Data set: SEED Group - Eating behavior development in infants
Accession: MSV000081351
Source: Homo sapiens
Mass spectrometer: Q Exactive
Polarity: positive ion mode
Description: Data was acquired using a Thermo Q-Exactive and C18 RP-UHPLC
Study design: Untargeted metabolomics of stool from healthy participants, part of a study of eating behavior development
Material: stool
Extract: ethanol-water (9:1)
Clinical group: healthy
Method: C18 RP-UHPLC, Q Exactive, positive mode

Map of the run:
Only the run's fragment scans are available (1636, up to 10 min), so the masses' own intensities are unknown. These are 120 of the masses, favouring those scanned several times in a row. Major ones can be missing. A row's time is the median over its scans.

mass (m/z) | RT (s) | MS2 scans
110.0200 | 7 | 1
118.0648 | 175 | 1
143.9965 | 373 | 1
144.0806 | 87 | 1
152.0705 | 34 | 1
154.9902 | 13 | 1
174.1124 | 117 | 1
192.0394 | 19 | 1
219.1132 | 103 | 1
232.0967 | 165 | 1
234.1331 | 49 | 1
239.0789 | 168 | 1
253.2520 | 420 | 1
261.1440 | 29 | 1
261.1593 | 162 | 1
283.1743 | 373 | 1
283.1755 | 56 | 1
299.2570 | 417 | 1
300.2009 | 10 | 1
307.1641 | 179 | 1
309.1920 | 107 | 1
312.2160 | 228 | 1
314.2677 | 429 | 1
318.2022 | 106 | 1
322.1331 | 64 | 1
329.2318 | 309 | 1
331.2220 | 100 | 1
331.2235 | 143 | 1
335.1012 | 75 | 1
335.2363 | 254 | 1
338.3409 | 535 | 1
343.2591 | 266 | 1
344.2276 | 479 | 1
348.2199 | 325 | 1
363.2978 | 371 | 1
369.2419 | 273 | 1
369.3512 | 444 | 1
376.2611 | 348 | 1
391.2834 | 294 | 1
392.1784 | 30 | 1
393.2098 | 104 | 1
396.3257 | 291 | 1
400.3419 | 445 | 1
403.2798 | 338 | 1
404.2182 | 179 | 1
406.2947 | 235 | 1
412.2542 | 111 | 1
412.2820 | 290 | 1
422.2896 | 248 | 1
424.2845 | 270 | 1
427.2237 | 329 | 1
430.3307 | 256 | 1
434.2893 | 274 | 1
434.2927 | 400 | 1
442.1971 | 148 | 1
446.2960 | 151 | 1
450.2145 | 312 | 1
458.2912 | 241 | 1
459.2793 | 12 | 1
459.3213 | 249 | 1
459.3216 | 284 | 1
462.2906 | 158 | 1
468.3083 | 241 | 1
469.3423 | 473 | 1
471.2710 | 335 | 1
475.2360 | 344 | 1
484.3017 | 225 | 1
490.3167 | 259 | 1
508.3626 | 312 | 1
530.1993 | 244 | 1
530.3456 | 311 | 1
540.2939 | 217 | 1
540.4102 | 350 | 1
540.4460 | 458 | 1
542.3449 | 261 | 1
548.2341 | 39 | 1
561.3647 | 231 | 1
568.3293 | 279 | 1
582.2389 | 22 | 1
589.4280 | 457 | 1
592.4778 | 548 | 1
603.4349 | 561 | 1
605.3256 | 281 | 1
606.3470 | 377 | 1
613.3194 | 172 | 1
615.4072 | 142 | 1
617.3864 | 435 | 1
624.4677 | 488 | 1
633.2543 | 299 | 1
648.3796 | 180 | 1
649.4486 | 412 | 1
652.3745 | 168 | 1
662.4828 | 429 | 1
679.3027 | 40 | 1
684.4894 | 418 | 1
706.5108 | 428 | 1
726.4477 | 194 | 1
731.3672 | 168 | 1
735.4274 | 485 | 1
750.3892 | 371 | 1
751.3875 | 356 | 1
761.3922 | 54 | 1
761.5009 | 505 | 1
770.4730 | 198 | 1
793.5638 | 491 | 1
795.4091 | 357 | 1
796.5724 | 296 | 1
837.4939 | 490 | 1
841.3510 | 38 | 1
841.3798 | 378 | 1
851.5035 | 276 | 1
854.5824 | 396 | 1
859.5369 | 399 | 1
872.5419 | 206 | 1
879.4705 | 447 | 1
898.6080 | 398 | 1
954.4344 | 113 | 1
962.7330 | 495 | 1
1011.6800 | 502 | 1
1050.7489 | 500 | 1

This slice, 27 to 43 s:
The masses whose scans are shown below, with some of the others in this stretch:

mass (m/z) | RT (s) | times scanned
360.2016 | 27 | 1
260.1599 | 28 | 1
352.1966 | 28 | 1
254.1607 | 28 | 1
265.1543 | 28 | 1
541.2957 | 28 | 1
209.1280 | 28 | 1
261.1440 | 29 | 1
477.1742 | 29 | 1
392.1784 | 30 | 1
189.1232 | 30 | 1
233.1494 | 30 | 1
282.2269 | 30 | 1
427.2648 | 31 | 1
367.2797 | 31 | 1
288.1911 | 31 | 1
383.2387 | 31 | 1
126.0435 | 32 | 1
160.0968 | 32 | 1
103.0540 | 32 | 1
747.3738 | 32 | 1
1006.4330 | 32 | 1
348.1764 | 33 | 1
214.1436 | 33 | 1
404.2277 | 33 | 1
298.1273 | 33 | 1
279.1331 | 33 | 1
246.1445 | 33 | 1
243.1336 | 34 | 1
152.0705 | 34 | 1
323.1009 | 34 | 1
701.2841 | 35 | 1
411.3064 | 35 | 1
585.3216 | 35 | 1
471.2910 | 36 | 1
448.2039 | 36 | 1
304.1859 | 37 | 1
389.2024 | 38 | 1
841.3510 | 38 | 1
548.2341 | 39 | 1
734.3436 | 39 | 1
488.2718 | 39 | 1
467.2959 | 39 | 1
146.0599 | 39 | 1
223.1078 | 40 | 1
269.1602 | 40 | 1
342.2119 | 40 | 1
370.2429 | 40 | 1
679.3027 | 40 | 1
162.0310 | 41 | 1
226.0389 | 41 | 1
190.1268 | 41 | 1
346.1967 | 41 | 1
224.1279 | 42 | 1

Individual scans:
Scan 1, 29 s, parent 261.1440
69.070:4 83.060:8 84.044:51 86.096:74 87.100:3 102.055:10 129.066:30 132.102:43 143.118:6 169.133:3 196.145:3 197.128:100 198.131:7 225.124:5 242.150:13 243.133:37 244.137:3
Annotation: C11H21N2O5+; most likely C11H20N2O5 as [M+H]+. No structure assigned. Estimated probability 0.99.
Chance of each structure for C11H20N2O5 [M+H]+:
  0.43 glutamylisoleucine, CCC(C)C(NC(=O)C(N)CCC(=O)O)C(=O)O
  0.03 Glu-Leu, CC(C)CC(NC(=O)C(N)CCC(=O)O)C(=O)O
  0.03 gamma-Glu-Ile, CCC(C)C(NC(=O)CCC(N)C(=O)O)C(=O)O
  0.51 other
Assigned peaks:
  243.133 C11H19N2O4+ loss of H2O
  225.124 C11H17N2O3+ loss of 2 H2O
  197.128 C10H17N2O2+ loss of CH2O2 + H2O
  143.118 C7H15N2O+
  132.102 C6H14NO2+
  129.066 C5H9N2O2+
  102.055 C4H8NO2+
  86.096 C5H12N+
  84.044 C4H6NO+
  83.060 C4H7N2+
  69.070 C5H9+

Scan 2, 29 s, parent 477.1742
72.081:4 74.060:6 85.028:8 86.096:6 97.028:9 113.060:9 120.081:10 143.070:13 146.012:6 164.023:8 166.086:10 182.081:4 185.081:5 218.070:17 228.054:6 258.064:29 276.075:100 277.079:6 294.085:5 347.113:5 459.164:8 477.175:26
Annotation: Tentative formulas, best first: C23H26N4NaO6+, score 0.11. By mass alone: 143.070 C7H11O3+, 120.081 C8H10N+, 113.060 C6H9O2+, 97.028 C5H5O2+, 86.096 C5H12N+, 85.028 C4H5O2+, 74.060 C3H8NO+.

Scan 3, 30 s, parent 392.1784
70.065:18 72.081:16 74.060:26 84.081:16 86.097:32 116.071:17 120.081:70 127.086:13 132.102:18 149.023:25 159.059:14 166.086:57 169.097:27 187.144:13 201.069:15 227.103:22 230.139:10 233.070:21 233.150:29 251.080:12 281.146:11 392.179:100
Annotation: By mass alone: 169.097 C8H13N2O2+, 132.102 C6H14NO2+, 127.086 C6H11N2O+, 120.081 C8H10N+, 116.071 C5H10NO2+, 86.097 C5H12N+, 84.081 C5H10N+, 74.060 C3H8NO+, 72.081 C4H10N+, 70.065 C4H8N+. Commonly read as 120.081 (phenylalanine immonium), 86.097 (leucine or isoleucine immonium), 84.081 (lysine or pipecolate immonium), though other structures fit.

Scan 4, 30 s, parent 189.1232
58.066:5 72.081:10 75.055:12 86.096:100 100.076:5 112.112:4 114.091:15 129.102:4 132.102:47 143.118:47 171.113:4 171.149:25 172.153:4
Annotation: The ion is C8H17N2O3+. Estimated probability 1.00.
Assigned peaks:
  143.118 C7H15N2O+ loss of CH2O2
  132.102 C6H14NO2+ loss of C2H3NO
  114.091 C6H12NO+ loss of C2H5NO2
  112.112 C7H14N+ loss of CH3NO3
  100.076 C5H10NO+ loss of C3H7NO2
  86.096 C5H12N+
  75.055 C2H7N2O+
  72.081 C4H10N+
  58.066 C3H8N+

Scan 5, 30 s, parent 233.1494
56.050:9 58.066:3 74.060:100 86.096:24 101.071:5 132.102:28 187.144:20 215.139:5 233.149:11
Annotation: The ion is C10H21N2O4+. Estimated probability 1.00.
Assigned peaks:
  233.149 precursor
  215.139 C10H19N2O3+ loss of H2O
  187.144 C9H19N2O2+ loss of CH2O2
  132.102 C6H14NO2+
  101.071 C4H9N2O+
  86.096 C5H12N+
  74.060 C3H8NO+
  56.050 C3H6N+

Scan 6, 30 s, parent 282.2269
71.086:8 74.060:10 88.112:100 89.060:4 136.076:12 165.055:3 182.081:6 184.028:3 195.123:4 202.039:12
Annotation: Ion formula probably C13H32NO5+. The call may need more than this one scan. Estimated probability 0.59.
Assigned peaks:
  89.060 C4H9O2+
  71.086 C5H11+

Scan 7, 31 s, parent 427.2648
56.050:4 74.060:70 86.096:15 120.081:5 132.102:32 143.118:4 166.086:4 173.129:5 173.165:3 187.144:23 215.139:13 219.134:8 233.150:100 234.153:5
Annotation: Tentative formulas, best first: C18H39N2O9+, score 0.14. By mass alone: 132.102 C6H14NO2+, 120.081 C8H10N+, 86.096 C5H12N+, 74.060 C3H8NO+. Commonly read as 86.096 (leucine or isoleucine immonium), though other structures fit.

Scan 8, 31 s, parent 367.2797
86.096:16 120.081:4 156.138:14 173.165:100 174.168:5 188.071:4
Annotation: Tentative formulas, best first: C17H39N2O6+, score 0.37. By mass alone: 173.165 C9H21N2O+, 156.138 C9H18NO+, 86.096 C5H12N+. Commonly read as 86.096 (leucine or isoleucine immonium), though other structures fit.

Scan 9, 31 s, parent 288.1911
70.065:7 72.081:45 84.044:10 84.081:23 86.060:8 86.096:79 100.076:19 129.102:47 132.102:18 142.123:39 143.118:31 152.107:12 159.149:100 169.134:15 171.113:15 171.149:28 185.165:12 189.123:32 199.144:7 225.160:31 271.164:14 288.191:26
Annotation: C13H26N3O4+; most likely C13H25N3O4 as [M+H]+. No structure assigned. Estimated probability 0.97.
Chance of each structure for C13H25N3O4 [M+H]+:
  0.05 CCC(=O)NCCCCCNC(=O)CCC(N)C(=O)O (in silico)
  0.04 Gly-Val-Ile, CCC(C)C(NC(=O)C(NC(=O)CN)C(C)C)C(=O)O
  0.03 Gly-Ile-Val, CCC(C)C(NC(=O)CN)C(=O)NC(C(=O)O)C(C)C
  0.88 other
Assigned peaks:
  288.191 precursor
  271.164 C13H23N2O4+ loss of NH3
  225.160 C12H21N2O2+ loss of CH5NO2
  199.144 C10H19N2O2+ loss of C3H7NO2
  189.123 C8H17N2O3+ loss of C5H9NO
  185.165 C10H21N2O+
  171.149 C9H19N2O+
  171.113 C8H15N2O2+
  169.134 C9H17N2O+
  159.149 C8H19N2O+
  152.107 C9H14NO+
  143.118 C7H15N2O+
  142.123 C8H16NO+
  132.102 C6H14NO2+
  129.102 C6H13N2O+
  100.076 C5H10NO+
  86.096 C5H12N+
  86.060 C4H8NO+
  84.081 C5H10N+
  84.044 C4H6NO+
  72.081 C4H10N+
  70.065 C4H8N+

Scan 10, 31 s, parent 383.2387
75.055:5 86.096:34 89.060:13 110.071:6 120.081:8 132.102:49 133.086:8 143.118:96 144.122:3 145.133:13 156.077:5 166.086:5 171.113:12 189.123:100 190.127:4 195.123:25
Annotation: By mass alone: 171.113 C8H15N2O2+, 156.077 C6H10N3O2+, 145.133 C7H17N2O+, 143.118 C7H15N2O+, 132.102 C6H14NO2+, 120.081 C8H10N+, 110.071 C5H8N3+, 89.060 C4H9O2+, 86.096 C5H12N+. Commonly read as 86.096 (leucine or isoleucine immonium), though other structures fit.

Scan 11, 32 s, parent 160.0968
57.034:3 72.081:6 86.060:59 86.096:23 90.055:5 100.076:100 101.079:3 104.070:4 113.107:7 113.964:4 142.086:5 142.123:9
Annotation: C7H14NO3+; most likely C7H13NO3 as [M+H]+. No structure assigned. Estimated probability 0.97.
Assigned peaks:
  142.086 C7H12NO2+ loss of H2O
  104.070 C4H10NO2+ loss of C3H4O
  100.076 C5H10NO+ loss of C2H4O2
  90.055 C3H8NO2+ loss of C4H6O
  86.096 C5H12N+ loss of C2H2O3
  86.060 C4H8NO+ loss of C3H6O2
  72.081 C4H10N+ loss of C3H4O3

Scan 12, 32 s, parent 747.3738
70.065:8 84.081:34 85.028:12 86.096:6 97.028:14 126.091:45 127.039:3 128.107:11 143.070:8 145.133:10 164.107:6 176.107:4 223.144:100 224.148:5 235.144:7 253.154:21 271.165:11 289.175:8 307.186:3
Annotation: Tentative formulas, best first: C31H59N2O18+, score 0.17. By mass alone: 164.107 C10H14NO+, 145.133 C7H17N2O+, 143.070 C7H11O3+, 128.107 C7H14NO+, 126.091 C7H12NO+, 97.028 C5H5O2+, 86.096 C5H12N+, 85.028 C4H5O2+, 84.081 C5H10N+, 70.065 C4H8N+. Commonly read as 84.081 (lysine or pipecolate immonium), though other structures fit.

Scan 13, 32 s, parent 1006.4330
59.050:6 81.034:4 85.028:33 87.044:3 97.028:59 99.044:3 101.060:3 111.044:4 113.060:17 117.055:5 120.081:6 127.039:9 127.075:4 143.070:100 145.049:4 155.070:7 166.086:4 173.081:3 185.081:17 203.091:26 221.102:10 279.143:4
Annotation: By mass alone: 155.070 C8H11O3+, 143.070 C7H11O3+, 127.039 C6H7O3+, 120.081 C8H10N+, 113.060 C6H9O2+, 97.028 C5H5O2+, 85.028 C4H5O2+, 59.050 C3H7O+.

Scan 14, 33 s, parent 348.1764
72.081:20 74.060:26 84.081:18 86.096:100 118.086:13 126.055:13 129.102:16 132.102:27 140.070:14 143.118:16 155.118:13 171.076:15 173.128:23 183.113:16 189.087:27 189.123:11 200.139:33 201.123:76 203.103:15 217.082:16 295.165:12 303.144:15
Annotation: C14H26N3O7+; most likely C14H25N3O7 as [M+H]+. No structure assigned. Estimated probability 0.97.
Assigned peaks:
  217.082 C8H13N2O5+
  203.103 C8H15N2O4+
  201.123 C9H17N2O3+
  200.139 C9H18N3O2+
  189.123 C8H17N2O3+
  189.087 C7H13N2O4+
  183.113 C9H15N2O2+
  173.128 C8H17N2O2+
  171.076 C7H11N2O3+
  155.118 C8H15N2O+
  143.118 C7H15N2O+
  140.070 C7H10NO2+
  132.102 C6H14NO2+
  129.102 C6H13N2O+
  126.055 C6H8NO2+
  118.086 C5H12NO2+
  86.096 C5H12N+
  84.081 C5H10N+
  74.060 C3H8NO+
  72.081 C4H10N+

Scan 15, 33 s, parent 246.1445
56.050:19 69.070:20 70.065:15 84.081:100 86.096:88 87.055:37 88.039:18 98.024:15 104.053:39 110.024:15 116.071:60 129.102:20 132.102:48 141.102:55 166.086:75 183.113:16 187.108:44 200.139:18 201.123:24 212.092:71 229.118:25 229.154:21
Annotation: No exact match. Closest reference: aspartylleucine, CC(C)CC(NC(=O)C(N)CC(=O)O)C(=O)O ([M+H]+ 247.1288), shifted by -0.9840 (+HN -O). Likely C10H19N3O4, observed as [M+H]+. The link is tentative.
Assigned peaks:
  229.118 C10H17N2O4+ loss of NH3
  201.123 C9H17N2O3+ loss of CH3NO
  200.139 C9H18N3O2+ loss of CH2O2
  187.108 C8H15N2O3+ loss of C2H5NO
  183.113 C9H15N2O2+ loss of CH5NO2
  166.086 C9H12NO2+
  141.102 C7H13N2O+
  132.102 C6H14NO2+
  129.102 C6H13N2O+
  116.071 C5H10NO2+
  110.024 C5H4NO2+
  98.024 C4H4NO2+
  88.039 C3H6NO2+
  87.055 C3H7N2O+
  86.096 C5H12N+
  84.081 C5H10N+
  70.065 C4H8N+
  69.070 C5H9+
  56.050 C3H6N+

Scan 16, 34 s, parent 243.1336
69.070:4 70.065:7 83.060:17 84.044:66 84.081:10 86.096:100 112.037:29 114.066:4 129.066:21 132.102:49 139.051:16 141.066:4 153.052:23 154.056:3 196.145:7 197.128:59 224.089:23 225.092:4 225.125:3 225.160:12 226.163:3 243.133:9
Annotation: Comes out with scan 1, and together they fit one molecule, C11H20N2O5, as [M+H]+ there and [M+H-H2O]+ here. That would make the ion C11H19N2O4+.
Assigned peaks:
  243.133 precursor
  197.128 C10H17N2O2+ loss of CH2O2
  141.066 C6H9N2O2+
  132.102 C6H14NO2+
  129.066 C5H9N2O2+
  86.096 C5H12N+
  84.081 C5H10N+
  84.044 C4H6NO+
  83.060 C4H7N2+
  70.065 C4H8N+

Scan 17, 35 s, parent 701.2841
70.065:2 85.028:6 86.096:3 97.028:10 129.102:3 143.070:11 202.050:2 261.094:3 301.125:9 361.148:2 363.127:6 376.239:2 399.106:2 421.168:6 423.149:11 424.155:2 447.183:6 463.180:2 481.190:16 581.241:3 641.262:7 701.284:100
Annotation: Ion formula probably C28H46N4NaO15+. This ion alone may not settle the call. Estimated probability 0.76.
Assigned peaks:
  701.284 precursor
  641.262 C26H42N4NaO13+ loss of C2H4O2
  261.094 C9H18NaO7+
  202.050 C11H8NO3+
  143.070 C7H11O3+
  129.102 C6H13N2O+
  97.028 C5H5O2+
  86.096 C5H12N+
  85.028 C4H5O2+
  70.065 C4H8N+

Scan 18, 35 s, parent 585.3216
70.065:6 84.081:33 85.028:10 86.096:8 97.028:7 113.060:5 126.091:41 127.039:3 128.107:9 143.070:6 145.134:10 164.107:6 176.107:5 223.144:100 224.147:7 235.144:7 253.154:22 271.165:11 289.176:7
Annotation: Ion formula probably C25H49N2O13+. Estimated probability 0.77.
Assigned peaks:
  289.176 C13H25N2O5+
  271.165 C13H23N2O4+
  253.154 C13H21N2O3+
  235.144 C13H19N2O2+
  223.144 C12H19N2O2+
  176.107 C11H14NO+
  164.107 C10H14NO+
  145.134 C7H17N2O+
  143.070 C7H11O3+
  128.107 C7H14NO+
  126.091 C7H12NO+
  113.060 C6H9O2+
  97.028 C5H5O2+
  86.096 C5H12N+
  85.028 C4H5O2+
  84.081 C5H10N+
  70.065 C4H8N+

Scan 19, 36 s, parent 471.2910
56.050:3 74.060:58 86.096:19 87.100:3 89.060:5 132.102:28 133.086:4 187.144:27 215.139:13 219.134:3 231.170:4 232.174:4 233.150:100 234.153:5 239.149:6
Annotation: Tentative formulas, best first: C20H43N2O10+, score 0.50. By mass alone: 132.102 C6H14NO2+, 86.096 C5H12N+, 74.060 C3H8NO+. Commonly read as 86.096 (leucine or isoleucine immonium), though other structures fit.

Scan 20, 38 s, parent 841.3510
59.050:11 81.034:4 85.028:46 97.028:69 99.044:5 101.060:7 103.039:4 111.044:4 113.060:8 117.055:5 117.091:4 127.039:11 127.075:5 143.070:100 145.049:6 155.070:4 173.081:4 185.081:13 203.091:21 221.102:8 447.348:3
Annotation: By mass alone: 143.070 C7H11O3+, 127.039 C6H7O3+, 117.055 C5H9O3+, 113.060 C6H9O2+, 101.060 C5H9O2+, 97.028 C5H5O2+, 85.028 C4H5O2+, 59.050 C3H7O+.

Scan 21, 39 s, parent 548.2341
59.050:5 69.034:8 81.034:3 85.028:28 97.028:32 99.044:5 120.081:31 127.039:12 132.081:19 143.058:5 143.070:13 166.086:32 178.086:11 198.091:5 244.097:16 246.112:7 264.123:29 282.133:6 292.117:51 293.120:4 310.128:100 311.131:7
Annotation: Ion formula probably C24H38NO13+. Estimated probability 0.62.
Assigned peaks:
  310.128 C15H20NO6+
  292.117 C15H18NO5+
  282.133 C14H20NO5+
  264.123 C14H18NO4+
  246.112 C14H16NO3+
  244.097 C14H14NO3+
  198.091 C13H12NO+
  178.086 C10H12NO2+
  166.086 C9H12NO2+
  143.070 C7H11O3+
  132.081 C9H10N+
  127.039 C6H7O3+
  120.081 C8H10N+
  99.044 C5H7O2+
  97.028 C5H5O2+
  85.028 C4H5O2+
  69.034 C4H5O+
  59.050 C3H7O+

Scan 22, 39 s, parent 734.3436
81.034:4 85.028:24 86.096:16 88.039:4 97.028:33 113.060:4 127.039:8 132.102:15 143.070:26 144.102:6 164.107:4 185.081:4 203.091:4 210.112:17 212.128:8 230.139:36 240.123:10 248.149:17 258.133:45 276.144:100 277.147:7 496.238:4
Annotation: Ion formula probably C30H56NO19+. Estimated probability 0.70.
Assigned peaks:
  276.144 C12H22NO6+
  258.133 C12H20NO5+
  248.149 C11H22NO5+
  240.123 C12H18NO4+
  230.139 C11H20NO4+
  212.128 C11H18NO3+
  210.112 C11H16NO3+
  203.091 C9H15O5+
  185.081 C9H13O4+
  144.102 C7H14NO2+
  143.070 C7H11O3+
  132.102 C6H14NO2+
  127.039 C6H7O3+
  113.060 C6H9O2+
  97.028 C5H5O2+
  88.039 C3H6NO2+
  86.096 C5H12N+
  85.028 C4H5O2+

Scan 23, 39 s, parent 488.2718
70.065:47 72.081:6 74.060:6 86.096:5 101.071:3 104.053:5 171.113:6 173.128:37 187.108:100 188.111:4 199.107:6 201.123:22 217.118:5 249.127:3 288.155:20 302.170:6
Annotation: C21H38N5O8+; most likely C21H37N5O8 as [M+H]+. No structure assigned. Estimated probability 0.83. Class: Polypeptides.
Assigned peaks:
  302.170 C13H24N3O5+
  288.155 C12H22N3O5+
  217.118 C9H17N2O4+
  201.123 C9H17N2O3+
  199.107 C9H15N2O3+
  187.108 C8H15N2O3+
  173.128 C8H17N2O2+
  171.113 C8H15N2O2+
  86.096 C5H12N+
  74.060 C3H8NO+
  72.081 C4H10N+
  70.065 C4H8N+

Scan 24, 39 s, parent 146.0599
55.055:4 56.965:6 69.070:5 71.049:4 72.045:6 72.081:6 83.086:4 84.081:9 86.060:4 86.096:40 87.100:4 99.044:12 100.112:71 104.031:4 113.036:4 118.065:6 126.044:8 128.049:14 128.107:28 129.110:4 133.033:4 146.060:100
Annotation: Ion formula probably C9H8NO+. Possibly formed in the source. Some main peaks are unassigned, so the spectrum may be mixed.

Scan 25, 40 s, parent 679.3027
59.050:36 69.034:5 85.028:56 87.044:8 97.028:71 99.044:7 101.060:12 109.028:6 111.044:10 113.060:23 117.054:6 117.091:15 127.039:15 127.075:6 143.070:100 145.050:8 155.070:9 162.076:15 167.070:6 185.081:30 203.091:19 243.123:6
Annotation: Tentative formulas, best first: C28H47N4O15+, score 0.15. By mass alone: 162.076 C6H12NO4+, 155.070 C8H11O3+, 145.050 C6H9O4+, 143.070 C7H11O3+, 127.075 C7H11O2+, 127.039 C6H7O3+, 117.091 C6H13O2+, 117.054 C5H9O3+, 113.060 C6H9O2+, 111.044 C6H7O2+, 109.028 C6H5O2+, 101.060 C5H9O2+, 99.044 C5H7O2+, 97.028 C5H5O2+, 87.044 C4H7O2+, 85.028 C4H5O2+, 69.034 C4H5O+, 59.050 C3H7O+.

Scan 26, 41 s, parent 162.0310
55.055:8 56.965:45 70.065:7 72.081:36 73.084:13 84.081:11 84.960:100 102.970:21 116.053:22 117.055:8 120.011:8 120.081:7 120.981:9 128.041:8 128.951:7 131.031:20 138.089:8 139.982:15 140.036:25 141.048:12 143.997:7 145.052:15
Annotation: Probably not a sample metabolite as such: calcium adduct ion, CaC3H10N2O3+. Estimated probability 0.69.

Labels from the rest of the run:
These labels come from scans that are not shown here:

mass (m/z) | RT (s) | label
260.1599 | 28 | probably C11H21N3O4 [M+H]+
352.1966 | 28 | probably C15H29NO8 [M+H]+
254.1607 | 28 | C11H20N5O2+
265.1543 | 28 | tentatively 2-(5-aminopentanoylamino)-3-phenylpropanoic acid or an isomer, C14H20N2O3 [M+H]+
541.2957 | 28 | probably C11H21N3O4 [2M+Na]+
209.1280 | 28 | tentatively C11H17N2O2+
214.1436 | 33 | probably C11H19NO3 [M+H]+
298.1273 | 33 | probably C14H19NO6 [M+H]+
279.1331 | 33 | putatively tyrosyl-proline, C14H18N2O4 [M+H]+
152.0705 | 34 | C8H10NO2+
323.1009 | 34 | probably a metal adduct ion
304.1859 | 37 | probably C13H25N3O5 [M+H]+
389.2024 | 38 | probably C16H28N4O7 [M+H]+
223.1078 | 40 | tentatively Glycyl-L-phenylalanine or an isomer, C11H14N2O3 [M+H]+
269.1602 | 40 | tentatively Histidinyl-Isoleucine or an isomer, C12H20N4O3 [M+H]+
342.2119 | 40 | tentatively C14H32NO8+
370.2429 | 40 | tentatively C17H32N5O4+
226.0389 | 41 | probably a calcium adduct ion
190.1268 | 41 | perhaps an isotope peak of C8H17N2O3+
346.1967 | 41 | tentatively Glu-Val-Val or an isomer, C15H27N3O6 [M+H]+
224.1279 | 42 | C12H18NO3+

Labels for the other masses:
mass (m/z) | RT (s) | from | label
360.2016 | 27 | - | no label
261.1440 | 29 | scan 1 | probably C11H20N2O5 [M+H]+
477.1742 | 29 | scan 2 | no label
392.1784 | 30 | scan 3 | no label
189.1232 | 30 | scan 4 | C8H17N2O3+
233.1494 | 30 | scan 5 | C10H21N2O4+
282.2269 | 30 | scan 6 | tentatively C13H32NO5+
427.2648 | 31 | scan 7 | no label
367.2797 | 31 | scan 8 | no label
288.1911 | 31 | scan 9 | probably C13H25N3O4 [M+H]+
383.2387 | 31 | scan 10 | no label
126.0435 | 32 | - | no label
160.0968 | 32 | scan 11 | probably C7H13NO3 [M+H]+
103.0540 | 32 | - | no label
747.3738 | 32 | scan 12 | no label
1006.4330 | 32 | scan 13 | no label
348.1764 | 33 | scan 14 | probably C14H25N3O7 [M+H]+
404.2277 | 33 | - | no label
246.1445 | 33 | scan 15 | probably C10H19N3O4 [M+H]+
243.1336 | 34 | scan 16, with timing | probably [M+H-H2O]+ of the molecule that gives 261.1440 (C11H20N2O5)
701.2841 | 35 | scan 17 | tentatively C28H46N4NaO15+
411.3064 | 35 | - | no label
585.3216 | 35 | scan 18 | tentatively C25H49N2O13+
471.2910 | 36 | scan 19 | no label
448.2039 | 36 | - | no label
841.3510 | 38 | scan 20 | no label
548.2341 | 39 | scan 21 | tentatively C24H38NO13+
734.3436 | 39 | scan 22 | tentatively C30H56NO19+
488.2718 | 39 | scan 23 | probably C21H37N5O8 [M+H]+
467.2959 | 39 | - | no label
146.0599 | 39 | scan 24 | tentatively C9H8NO+ (the spectrum may be mixed)
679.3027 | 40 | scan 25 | no label
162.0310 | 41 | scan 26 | probably a calcium adduct ion

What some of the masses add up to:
- At 29 s, 2 masses probably come from one molecule, C11H20N2O5: 261.1440 [M+H]+ and 243.1336 [M+H-H2O]+.